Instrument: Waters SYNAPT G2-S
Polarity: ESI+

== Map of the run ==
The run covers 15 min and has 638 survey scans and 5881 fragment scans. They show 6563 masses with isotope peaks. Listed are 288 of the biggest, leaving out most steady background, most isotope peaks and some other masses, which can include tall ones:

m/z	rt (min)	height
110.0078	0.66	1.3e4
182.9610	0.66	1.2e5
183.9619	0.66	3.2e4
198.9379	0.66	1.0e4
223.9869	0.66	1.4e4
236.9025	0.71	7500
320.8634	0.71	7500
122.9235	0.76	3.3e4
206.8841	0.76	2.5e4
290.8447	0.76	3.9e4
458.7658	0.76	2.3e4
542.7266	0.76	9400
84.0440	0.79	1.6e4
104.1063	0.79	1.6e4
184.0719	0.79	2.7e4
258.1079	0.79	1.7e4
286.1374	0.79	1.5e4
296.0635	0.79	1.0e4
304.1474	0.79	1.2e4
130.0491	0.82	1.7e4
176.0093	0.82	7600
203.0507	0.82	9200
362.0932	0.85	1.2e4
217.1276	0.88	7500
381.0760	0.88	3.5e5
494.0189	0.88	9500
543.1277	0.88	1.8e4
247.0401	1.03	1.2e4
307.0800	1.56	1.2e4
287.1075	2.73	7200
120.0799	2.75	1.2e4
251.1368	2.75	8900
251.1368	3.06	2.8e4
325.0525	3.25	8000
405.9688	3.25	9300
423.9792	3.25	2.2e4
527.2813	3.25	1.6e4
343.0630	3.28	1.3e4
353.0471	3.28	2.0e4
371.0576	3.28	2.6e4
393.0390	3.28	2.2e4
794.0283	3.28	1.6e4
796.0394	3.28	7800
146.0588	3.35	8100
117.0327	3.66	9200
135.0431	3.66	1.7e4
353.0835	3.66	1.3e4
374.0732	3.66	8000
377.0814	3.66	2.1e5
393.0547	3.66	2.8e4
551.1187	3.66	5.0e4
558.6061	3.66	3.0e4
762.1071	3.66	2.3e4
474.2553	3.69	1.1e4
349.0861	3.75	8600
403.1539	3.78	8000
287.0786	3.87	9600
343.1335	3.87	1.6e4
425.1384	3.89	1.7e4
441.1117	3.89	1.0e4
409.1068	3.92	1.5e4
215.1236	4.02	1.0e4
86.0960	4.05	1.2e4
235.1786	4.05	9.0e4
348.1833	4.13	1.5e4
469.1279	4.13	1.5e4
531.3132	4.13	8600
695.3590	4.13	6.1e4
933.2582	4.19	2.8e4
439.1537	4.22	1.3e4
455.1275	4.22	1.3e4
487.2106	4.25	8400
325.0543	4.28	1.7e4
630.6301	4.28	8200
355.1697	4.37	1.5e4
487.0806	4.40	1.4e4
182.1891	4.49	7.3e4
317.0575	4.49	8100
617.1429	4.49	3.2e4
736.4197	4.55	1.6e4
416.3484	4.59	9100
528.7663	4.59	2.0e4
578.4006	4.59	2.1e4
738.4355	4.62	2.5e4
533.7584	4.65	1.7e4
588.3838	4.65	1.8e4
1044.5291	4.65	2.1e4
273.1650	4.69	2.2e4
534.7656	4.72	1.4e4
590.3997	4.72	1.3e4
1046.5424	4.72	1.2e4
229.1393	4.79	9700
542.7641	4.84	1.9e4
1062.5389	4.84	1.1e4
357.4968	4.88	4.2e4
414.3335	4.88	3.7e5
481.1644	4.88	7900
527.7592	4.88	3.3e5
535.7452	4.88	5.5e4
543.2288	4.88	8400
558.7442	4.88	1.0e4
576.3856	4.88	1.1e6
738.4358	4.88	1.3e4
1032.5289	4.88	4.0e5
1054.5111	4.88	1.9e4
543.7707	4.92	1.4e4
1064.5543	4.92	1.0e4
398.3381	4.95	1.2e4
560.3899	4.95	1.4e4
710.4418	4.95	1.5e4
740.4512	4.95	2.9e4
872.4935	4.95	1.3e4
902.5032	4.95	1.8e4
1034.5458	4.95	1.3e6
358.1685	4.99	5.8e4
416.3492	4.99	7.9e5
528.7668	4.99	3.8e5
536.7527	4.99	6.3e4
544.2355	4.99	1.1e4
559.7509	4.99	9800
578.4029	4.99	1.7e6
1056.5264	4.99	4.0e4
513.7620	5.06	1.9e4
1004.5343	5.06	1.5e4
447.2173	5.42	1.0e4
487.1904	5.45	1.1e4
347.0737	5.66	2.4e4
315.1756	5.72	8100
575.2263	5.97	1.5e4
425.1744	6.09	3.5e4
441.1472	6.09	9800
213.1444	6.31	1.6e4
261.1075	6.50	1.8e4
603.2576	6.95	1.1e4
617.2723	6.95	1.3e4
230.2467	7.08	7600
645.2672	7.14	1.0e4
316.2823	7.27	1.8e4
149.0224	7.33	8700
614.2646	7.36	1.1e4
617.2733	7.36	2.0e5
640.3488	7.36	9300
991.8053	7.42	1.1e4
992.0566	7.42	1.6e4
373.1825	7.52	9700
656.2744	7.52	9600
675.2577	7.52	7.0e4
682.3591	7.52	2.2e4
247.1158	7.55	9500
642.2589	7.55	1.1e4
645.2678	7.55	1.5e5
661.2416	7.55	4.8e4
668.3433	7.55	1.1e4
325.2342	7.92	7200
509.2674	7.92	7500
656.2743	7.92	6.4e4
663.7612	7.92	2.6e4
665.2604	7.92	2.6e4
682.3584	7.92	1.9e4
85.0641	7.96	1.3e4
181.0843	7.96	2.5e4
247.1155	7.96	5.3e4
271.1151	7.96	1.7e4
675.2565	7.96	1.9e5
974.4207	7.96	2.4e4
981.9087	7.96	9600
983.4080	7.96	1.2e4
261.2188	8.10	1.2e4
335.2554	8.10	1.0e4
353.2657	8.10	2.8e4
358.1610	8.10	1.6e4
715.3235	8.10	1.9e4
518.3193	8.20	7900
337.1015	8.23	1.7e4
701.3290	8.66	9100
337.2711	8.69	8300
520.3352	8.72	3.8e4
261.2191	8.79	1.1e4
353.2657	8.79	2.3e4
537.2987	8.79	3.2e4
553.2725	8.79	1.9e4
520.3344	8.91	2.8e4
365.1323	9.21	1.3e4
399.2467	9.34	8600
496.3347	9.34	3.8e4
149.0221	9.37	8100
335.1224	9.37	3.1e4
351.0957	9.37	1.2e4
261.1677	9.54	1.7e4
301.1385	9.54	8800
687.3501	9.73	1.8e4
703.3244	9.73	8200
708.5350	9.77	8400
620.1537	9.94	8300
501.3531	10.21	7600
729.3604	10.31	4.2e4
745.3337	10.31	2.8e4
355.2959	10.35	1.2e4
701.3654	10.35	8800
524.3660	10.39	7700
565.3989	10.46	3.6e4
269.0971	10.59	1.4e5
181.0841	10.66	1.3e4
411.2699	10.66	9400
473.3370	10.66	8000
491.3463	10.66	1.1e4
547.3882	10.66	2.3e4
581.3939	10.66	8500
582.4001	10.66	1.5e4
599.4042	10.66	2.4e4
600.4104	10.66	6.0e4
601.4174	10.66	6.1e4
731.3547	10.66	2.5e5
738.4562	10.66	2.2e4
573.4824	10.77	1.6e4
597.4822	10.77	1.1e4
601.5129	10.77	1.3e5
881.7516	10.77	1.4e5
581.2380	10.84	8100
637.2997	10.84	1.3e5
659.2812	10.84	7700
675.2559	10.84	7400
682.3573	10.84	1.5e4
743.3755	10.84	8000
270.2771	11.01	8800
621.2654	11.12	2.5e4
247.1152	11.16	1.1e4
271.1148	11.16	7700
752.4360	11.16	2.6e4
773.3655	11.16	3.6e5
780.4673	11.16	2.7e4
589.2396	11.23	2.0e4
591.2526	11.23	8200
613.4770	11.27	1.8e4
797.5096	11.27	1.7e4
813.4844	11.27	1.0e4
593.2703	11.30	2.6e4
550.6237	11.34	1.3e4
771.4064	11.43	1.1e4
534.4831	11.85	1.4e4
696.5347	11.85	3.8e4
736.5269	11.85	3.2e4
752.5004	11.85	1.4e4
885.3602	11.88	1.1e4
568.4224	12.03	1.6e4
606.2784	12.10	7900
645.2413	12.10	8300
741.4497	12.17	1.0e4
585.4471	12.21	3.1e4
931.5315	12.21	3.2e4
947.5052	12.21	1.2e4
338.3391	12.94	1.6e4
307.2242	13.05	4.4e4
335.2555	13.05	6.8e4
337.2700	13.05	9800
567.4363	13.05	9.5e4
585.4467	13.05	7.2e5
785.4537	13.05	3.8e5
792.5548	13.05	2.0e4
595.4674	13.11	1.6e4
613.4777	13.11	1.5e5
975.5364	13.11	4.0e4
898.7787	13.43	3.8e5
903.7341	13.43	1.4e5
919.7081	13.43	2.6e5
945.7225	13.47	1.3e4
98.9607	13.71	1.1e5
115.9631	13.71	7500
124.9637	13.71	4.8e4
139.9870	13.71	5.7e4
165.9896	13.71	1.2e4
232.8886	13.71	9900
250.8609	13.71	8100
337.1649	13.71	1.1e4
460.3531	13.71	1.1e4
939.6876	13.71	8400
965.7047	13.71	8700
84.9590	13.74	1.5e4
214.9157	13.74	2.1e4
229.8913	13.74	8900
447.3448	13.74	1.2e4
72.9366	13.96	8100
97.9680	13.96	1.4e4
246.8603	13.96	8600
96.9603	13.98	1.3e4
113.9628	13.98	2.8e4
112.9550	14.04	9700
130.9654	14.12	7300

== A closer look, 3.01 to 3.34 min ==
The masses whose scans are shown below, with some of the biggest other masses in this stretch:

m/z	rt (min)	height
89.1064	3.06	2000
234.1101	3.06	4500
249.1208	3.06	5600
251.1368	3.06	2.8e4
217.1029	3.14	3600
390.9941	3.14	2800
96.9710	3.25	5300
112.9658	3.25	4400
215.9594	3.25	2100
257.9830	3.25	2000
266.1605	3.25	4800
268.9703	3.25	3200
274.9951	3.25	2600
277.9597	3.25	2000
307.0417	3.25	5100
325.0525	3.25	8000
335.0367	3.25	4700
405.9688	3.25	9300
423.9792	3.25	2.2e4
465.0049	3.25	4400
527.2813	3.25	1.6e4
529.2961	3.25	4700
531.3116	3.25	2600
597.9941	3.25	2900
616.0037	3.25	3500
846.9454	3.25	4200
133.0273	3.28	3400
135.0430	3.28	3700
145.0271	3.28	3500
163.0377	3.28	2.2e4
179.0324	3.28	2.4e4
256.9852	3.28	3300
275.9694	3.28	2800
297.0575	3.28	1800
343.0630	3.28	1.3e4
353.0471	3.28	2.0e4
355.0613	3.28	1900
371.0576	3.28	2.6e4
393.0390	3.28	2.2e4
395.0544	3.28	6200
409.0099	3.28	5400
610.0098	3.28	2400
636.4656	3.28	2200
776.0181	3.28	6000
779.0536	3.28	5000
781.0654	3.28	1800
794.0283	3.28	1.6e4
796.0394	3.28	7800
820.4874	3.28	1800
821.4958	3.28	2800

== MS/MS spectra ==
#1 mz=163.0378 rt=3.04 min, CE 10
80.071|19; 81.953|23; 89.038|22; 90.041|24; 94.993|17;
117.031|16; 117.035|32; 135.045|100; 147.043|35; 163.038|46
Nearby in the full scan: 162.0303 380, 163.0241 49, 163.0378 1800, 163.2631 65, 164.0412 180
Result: Ion formula C9H7O3+; adduct and structure open. May be an in-source fragment.

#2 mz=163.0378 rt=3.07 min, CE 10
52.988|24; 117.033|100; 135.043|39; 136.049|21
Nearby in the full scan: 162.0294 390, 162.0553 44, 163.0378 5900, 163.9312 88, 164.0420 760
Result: Ion formula C9H7O3+; adduct and structure open. May be an in-source fragment.
Peak formulas, by exact mass: m/z 117.033 C8H5O+ (CH2O2 lost) | m/z 135.043 C8H7O2+ (CO lost)

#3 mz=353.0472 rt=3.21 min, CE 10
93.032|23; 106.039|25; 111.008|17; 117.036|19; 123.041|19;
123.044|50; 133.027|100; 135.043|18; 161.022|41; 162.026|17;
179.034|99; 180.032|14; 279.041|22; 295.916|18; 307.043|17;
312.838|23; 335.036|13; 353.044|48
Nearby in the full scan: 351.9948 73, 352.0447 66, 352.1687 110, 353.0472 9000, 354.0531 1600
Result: Best ion formula, uncertain: C15H13O10+.
Peak formulas, by exact mass: m/z 111.008 C5H3O3+ | m/z 123.044 C7H7O2+ | m/z 133.027 C8H5O2+ | m/z 135.043 C8H7O2+ | m/z 161.022 C9H5O3+ | m/z 179.034 C9H7O4+ | m/z 307.043 C14H11O8+ (CH2O2 lost)

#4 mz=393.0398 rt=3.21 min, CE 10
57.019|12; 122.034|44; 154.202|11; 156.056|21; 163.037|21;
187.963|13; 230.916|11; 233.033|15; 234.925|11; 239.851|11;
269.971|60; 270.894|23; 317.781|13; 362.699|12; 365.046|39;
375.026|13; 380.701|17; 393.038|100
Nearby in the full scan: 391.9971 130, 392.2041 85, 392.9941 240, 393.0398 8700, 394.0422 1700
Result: Tentative formulas, best first: C9H15N4NaO10P+, score 0.15. Precursor loses CO to 365.046.

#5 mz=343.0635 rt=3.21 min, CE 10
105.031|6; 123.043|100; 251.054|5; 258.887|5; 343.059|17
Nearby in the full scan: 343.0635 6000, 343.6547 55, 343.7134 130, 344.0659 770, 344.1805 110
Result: Tentative formulas, best first: C11H17N2NaO7P+, score 0.11.

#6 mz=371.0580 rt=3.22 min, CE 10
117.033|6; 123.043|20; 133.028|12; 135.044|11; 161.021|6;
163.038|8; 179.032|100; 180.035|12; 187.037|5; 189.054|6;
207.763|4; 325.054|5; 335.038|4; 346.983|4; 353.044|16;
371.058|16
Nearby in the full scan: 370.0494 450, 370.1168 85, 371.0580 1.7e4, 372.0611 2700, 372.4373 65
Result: Best ion formula, uncertain: C15H15O11+.
Peak formulas, by exact mass: m/z 117.033 C8H5O+ | m/z 123.043 C7H7O2+ | m/z 133.028 C8H5O2+ | m/z 135.044 C8H7O2+ | m/z 163.038 C9H7O3+ | m/z 179.032 C9H7O4+ | m/z 187.037 C11H7O3+ | m/z 189.054 C11H9O3+ | m/z 325.054 C14H13O9+ (CH2O2 lost) | m/z 335.038 C15H11O9+ (2 H2O lost) | m/z 371.058 C15H15O11+ precursor

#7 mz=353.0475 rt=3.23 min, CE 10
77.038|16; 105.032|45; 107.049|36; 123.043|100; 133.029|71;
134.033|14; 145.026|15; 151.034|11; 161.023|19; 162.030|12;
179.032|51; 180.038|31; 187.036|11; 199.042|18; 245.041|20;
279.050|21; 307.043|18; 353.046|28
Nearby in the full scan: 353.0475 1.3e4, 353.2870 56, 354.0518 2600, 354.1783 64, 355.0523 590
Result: Best ion formula, uncertain: C15H13O10+.
Peak formulas, by exact mass: m/z 77.038 C6H5+ | m/z 107.049 C7H7O+ | m/z 123.043 C7H7O2+ | m/z 133.029 C8H5O2+ | m/z 161.023 C9H5O3+ | m/z 162.030 C9H6O3+• | m/z 179.032 C9H7O4+ | m/z 279.050 C13H11O7+ (C2H2O3 lost) | m/z 307.043 C14H11O8+ (CH2O2 lost) | m/z 353.046 C15H13O10+ precursor

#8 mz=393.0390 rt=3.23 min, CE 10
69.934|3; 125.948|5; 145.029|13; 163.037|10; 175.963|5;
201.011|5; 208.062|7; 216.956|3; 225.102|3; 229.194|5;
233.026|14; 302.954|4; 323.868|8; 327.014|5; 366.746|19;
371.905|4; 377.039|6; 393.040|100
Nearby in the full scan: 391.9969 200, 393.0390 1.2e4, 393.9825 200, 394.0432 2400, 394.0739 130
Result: Best ion formula, uncertain: C15H14NaO11+. Another ion of the same compound would help confirm this.

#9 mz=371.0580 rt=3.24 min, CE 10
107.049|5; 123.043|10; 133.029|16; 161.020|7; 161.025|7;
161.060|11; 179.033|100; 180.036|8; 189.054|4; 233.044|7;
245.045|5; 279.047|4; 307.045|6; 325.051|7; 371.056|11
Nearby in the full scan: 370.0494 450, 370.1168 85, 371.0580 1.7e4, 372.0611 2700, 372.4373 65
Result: Elutes with scan 8, and the two masses fit one molecule, C15H14O11, as [M+Na]+ there and [M+H]+ here. That would make the ion C15H15O11+.
Peak formulas, by exact mass: m/z 107.049 C7H7O+ | m/z 123.043 C7H7O2+ | m/z 161.060 C10H9O2+ | m/z 179.033 C9H7O4+ | m/z 189.054 C11H9O3+ | m/z 233.044 C12H9O5+ | m/z 245.045 C13H9O5+ | m/z 307.045 C14H11O8+ (CH2O2 + H2O lost) | m/z 371.056 C15H15O11+ precursor

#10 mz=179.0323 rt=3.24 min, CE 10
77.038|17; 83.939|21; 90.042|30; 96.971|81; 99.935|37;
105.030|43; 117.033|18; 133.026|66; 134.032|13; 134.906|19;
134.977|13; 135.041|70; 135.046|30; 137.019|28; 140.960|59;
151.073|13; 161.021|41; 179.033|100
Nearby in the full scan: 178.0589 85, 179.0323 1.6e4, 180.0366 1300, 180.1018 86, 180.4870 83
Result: Elutes with scan 9, whose fragments include this mass, so it may be a piece formed before the scan. Without that clue: C9H7O4+; most likely C9H6O4 as [M+H]+. No structure assigned. Much of the strong signal is not assigned to this ion.

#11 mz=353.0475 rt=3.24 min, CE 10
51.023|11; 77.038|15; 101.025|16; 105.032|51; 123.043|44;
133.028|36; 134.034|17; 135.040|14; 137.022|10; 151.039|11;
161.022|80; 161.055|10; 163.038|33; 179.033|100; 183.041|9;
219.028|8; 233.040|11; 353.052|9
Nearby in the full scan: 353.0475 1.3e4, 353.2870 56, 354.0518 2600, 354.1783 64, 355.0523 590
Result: Best ion formula, uncertain: C15H13O10+.
Peak formulas, by exact mass: m/z 51.023 C4H3+ | m/z 77.038 C6H5+ | m/z 105.032 C7H5O+ | m/z 123.043 C7H7O2+ | m/z 133.028 C8H5O2+ | m/z 137.022 C7H5O3+ | m/z 151.039 C8H7O3+ | m/z 161.022 C9H5O3+ | m/z 163.038 C9H7O3+ | m/z 179.033 C9H7O4+ | m/z 219.028 C11H7O5+ | m/z 353.052 C15H13O10+ precursor

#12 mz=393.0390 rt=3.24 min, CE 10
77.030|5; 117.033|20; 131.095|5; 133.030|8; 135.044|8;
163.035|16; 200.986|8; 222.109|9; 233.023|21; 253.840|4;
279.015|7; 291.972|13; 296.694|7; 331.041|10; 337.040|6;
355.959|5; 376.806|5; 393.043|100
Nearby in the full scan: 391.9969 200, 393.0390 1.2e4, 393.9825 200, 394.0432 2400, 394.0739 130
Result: Appears at about the same time as scan 9, and together they fit one molecule, C15H14O11, as [M+H]+ there and [M+Na]+ here. The ion is then C15H14NaO11+.

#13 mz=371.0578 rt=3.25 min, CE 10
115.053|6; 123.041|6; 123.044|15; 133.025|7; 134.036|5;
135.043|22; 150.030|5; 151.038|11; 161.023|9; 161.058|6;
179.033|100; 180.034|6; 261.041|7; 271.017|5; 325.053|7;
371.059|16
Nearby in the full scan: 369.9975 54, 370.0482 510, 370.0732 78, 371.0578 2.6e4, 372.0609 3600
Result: Appears at about the same time as scan 8, and together they fit one molecule, C15H14O11, as [M+Na]+ there and [M+H]+ here. So this ion is probably C15H15O11+.
Peak formulas, by exact mass: m/z 115.053 C9H7+ | m/z 123.044 C7H7O2+ | m/z 135.043 C8H7O2+ | m/z 151.038 C8H7O3+ | m/z 161.023 C9H5O3+ | m/z 179.033 C9H7O4+ | m/z 325.053 C14H13O9+ (CH2O2 lost) | m/z 371.059 C15H15O11+ precursor

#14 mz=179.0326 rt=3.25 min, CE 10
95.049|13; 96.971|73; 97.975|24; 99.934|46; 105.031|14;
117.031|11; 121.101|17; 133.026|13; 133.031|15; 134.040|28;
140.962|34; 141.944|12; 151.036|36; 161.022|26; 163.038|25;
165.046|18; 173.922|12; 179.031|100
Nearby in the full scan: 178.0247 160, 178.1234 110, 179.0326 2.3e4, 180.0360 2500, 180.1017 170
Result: Elutes with scan 9, which has this ion among its fragments, so it may be a piece formed before the scan. From this scan alone: Precursor loses H2O to 161.022.

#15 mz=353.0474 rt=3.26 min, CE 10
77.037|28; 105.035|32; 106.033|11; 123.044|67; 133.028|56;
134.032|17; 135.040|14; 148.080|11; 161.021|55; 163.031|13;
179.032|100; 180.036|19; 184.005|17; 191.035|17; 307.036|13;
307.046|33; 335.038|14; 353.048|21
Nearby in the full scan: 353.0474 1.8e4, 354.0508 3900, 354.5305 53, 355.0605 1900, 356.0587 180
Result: Best ion formula, uncertain: C15H13O10+. This scan alone may not settle the call.

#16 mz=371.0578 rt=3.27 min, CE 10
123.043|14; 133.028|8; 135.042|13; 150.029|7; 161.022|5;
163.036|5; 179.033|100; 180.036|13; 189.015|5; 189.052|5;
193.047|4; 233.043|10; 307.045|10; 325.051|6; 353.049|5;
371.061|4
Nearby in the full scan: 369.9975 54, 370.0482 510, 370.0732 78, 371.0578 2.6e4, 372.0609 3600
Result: Comes out with scan 8, and the two masses fit one molecule, C15H14O11, as [M+Na]+ there and [M+H]+ here. That would make the ion C15H15O11+.
Peak formulas, by exact mass: m/z 123.043 C7H7O2+ | m/z 133.028 C8H5O2+ | m/z 161.022 C9H5O3+ | m/z 179.033 C9H7O4+ | m/z 233.043 C12H9O5+ | m/z 307.045 C14H11O8+ (CH2O2 + H2O lost) | m/z 353.049 C15H13O10+ (H2O lost) | m/z 371.061 C15H15O11+ precursor

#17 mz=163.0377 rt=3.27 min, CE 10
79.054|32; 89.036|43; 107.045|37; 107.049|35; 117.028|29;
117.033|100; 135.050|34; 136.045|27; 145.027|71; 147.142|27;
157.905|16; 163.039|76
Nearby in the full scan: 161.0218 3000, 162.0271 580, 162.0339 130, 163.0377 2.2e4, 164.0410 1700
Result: Elutes with scan 8, whose fragments include this mass, so it may be a piece broken off in the ion source. Going by this scan only: Ion formula C9H7O3+; adduct and structure open.
Peak formulas, by exact mass: m/z 79.054 C6H7+ (C3O3 lost) | m/z 107.049 C7H7O+ (C2O2 lost) | m/z 117.033 C8H5O+ (CH2O2 lost) | m/z 145.027 C9H5O2+ (H2O lost) | m/z 163.039 C9H7O3+ precursor

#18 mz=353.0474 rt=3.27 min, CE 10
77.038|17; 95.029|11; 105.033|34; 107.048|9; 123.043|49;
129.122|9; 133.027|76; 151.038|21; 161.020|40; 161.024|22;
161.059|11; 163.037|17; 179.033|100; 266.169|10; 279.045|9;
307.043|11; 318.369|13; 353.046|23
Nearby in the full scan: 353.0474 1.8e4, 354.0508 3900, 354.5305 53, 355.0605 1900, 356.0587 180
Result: Best ion formula, uncertain: C15H13O10+. This scan alone may not settle the call.
Peak formulas, by exact mass: m/z 77.038 C6H5+ | m/z 105.033 C7H5O+ | m/z 107.048 C7H7O+ | m/z 123.043 C7H7O2+ | m/z 151.038 C8H7O3+ | m/z 161.059 C10H9O2+ | m/z 179.033 C9H7O4+ | m/z 307.043 C14H11O8+ (CH2O2 lost) | m/z 353.046 C15H13O10+ precursor

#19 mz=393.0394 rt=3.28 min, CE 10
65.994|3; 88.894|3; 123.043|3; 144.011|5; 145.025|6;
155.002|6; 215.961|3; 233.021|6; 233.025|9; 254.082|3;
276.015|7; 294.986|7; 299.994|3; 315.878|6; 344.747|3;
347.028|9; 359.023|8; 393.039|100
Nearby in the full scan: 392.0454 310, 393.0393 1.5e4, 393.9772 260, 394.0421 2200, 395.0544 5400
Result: Appears at about the same time as scan 9, and together they fit one molecule, C15H14O11, as [M+H]+ there and [M+Na]+ here. So this ion is probably C15H14NaO11+.

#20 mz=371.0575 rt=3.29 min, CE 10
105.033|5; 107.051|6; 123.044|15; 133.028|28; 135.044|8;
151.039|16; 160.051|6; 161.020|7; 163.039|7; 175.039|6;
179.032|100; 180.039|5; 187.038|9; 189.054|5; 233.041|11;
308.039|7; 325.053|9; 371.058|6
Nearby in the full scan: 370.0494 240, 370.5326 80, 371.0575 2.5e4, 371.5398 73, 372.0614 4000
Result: Comes out with scan 8, and together they fit one molecule, C15H14O11, as [M+Na]+ there and [M+H]+ here. That would make the ion C15H15O11+.
Peak formulas, by exact mass: m/z 105.033 C7H5O+ | m/z 123.044 C7H7O2+ | m/z 133.028 C8H5O2+ | m/z 135.044 C8H7O2+ | m/z 151.039 C8H7O3+ | m/z 163.039 C9H7O3+ | m/z 175.039 C10H7O3+ | m/z 179.032 C9H7O4+ | m/z 187.038 C11H7O3+ | m/z 189.054 C11H9O3+ | m/z 325.053 C14H13O9+ (CH2O2 lost) | m/z 371.058 C15H15O11+ precursor

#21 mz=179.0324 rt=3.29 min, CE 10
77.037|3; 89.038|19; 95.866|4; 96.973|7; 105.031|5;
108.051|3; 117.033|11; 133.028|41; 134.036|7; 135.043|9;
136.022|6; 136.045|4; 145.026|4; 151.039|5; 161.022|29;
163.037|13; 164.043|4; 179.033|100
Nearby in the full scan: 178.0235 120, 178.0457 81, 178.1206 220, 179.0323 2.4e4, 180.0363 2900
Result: Elutes with scan 9, which has this ion among its fragments, so it may be a piece broken off in the ion source. Without that clue: Ion formula C9H7O4+; adduct and structure open.
Peak formulas, by exact mass: m/z 77.037 C6H5+ | m/z 89.038 C7H5+ (C2H2O4 lost) | m/z 117.033 C8H5O+ (CH2O3 lost) | m/z 133.028 C8H5O2+ (CH2O2 lost) | m/z 134.036 C8H6O2+• | m/z 135.043 C8H7O2+ (CO2 lost) | m/z 151.039 C8H7O3+ (CO lost) | m/z 161.022 C9H5O3+ (H2O lost) | m/z 179.033 C9H7O4+ precursor

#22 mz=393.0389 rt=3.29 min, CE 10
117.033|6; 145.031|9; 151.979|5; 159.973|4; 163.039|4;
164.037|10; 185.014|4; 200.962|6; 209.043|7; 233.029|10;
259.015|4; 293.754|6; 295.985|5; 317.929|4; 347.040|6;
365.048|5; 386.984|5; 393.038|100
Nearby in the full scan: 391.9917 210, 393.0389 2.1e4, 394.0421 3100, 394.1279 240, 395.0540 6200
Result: Comes out with scan 9, and the two masses fit one molecule, C15H14O11, as [M+H]+ there and [M+Na]+ here. That would make the ion C15H14NaO11+.

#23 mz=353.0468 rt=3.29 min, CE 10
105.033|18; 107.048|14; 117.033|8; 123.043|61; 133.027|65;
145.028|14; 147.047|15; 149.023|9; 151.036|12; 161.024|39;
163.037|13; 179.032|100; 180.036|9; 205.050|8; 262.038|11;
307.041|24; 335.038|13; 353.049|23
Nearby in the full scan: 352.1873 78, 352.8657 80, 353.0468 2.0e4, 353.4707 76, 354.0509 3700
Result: Best ion formula, uncertain: C15H13O10+.
Peak formulas, by exact mass: m/z 105.033 C7H5O+ | m/z 107.048 C7H7O+ | m/z 117.033 C8H5O+ | m/z 123.043 C7H7O2+ | m/z 133.027 C8H5O2+ | m/z 145.028 C9H5O2+ | m/z 149.023 C8H5O3+ | m/z 179.032 C9H7O4+ | m/z 205.050 C11H9O4+ | m/z 335.038 C15H11O9+ (H2O lost) | m/z 353.049 C15H13O10+ precursor

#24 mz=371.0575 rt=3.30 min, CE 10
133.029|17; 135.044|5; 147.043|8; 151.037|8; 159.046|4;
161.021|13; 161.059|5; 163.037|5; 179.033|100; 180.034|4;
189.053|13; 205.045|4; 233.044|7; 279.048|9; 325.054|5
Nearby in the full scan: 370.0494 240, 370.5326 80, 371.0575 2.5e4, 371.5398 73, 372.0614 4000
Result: Comes out with scan 8, and the two masses fit one molecule, C15H14O11, as [M+Na]+ there and [M+H]+ here. That would make the ion C15H15O11+.
Peak formulas, by exact mass: m/z 133.029 C8H5O2+ | m/z 135.044 C8H7O2+ | m/z 147.043 C9H7O2+ | m/z 161.059 C10H9O2+ | m/z 179.033 C9H7O4+ | m/z 233.044 C12H9O5+ | m/z 279.048 C13H11O7+ (C2H4O4 lost) | m/z 325.054 C14H13O9+ (CH2O2 lost)

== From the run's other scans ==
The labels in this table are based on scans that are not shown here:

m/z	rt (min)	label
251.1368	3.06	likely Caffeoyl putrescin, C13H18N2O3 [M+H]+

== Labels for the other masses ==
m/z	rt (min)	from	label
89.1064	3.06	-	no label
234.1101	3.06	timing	probably [M+H-NH3]+ of the molecule that gives 251.1368 (likely Caffeoyl putrescin)
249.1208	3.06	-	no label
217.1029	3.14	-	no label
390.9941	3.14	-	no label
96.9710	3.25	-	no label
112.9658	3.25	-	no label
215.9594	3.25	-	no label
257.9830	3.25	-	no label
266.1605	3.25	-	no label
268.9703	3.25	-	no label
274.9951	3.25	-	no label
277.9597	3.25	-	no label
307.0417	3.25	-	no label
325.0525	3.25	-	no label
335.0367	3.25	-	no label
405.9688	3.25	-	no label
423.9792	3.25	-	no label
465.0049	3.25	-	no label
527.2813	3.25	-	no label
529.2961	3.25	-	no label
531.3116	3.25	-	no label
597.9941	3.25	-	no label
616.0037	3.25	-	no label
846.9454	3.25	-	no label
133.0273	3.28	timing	probably an in-source fragment of the molecule that gives 371.0576 (C15H14O11)
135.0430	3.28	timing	probably an in-source fragment of the molecule that gives 371.0576 (C15H14O11)
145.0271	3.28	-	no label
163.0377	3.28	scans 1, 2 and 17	probably C9H7O3+
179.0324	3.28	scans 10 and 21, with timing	C9H7O4+, probably an in-source fragment of the molecule that gives 371.0576 (C15H14O11)
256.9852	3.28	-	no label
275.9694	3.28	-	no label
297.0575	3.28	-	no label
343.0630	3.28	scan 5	no label
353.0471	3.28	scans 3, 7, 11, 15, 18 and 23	tentatively C15H13O10+
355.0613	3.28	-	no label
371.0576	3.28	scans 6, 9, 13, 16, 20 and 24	probably C15H14O11 [M+H]+
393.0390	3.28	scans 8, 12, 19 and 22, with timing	probably [M+Na]+ of the molecule that gives 371.0576 (C15H14O11)
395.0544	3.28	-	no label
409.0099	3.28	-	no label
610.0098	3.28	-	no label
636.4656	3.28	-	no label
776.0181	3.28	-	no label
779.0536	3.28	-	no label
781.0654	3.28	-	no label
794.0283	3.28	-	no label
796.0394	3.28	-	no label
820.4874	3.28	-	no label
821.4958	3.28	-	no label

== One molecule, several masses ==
- At 3.06 min, 2 masses probably come from one molecule, likely Caffeoyl putrescin (C13H18N2O3): 251.1368 [M+H]+ and 234.1101 [M+H-NH3]+.
- At 3.28 min, 5 masses probably come from one molecule, C15H14O11: 371.0576 [M+H]+, 393.0390 [M+Na]+, 133.0273 fragment, 135.0430 fragment and 179.0324 fragment.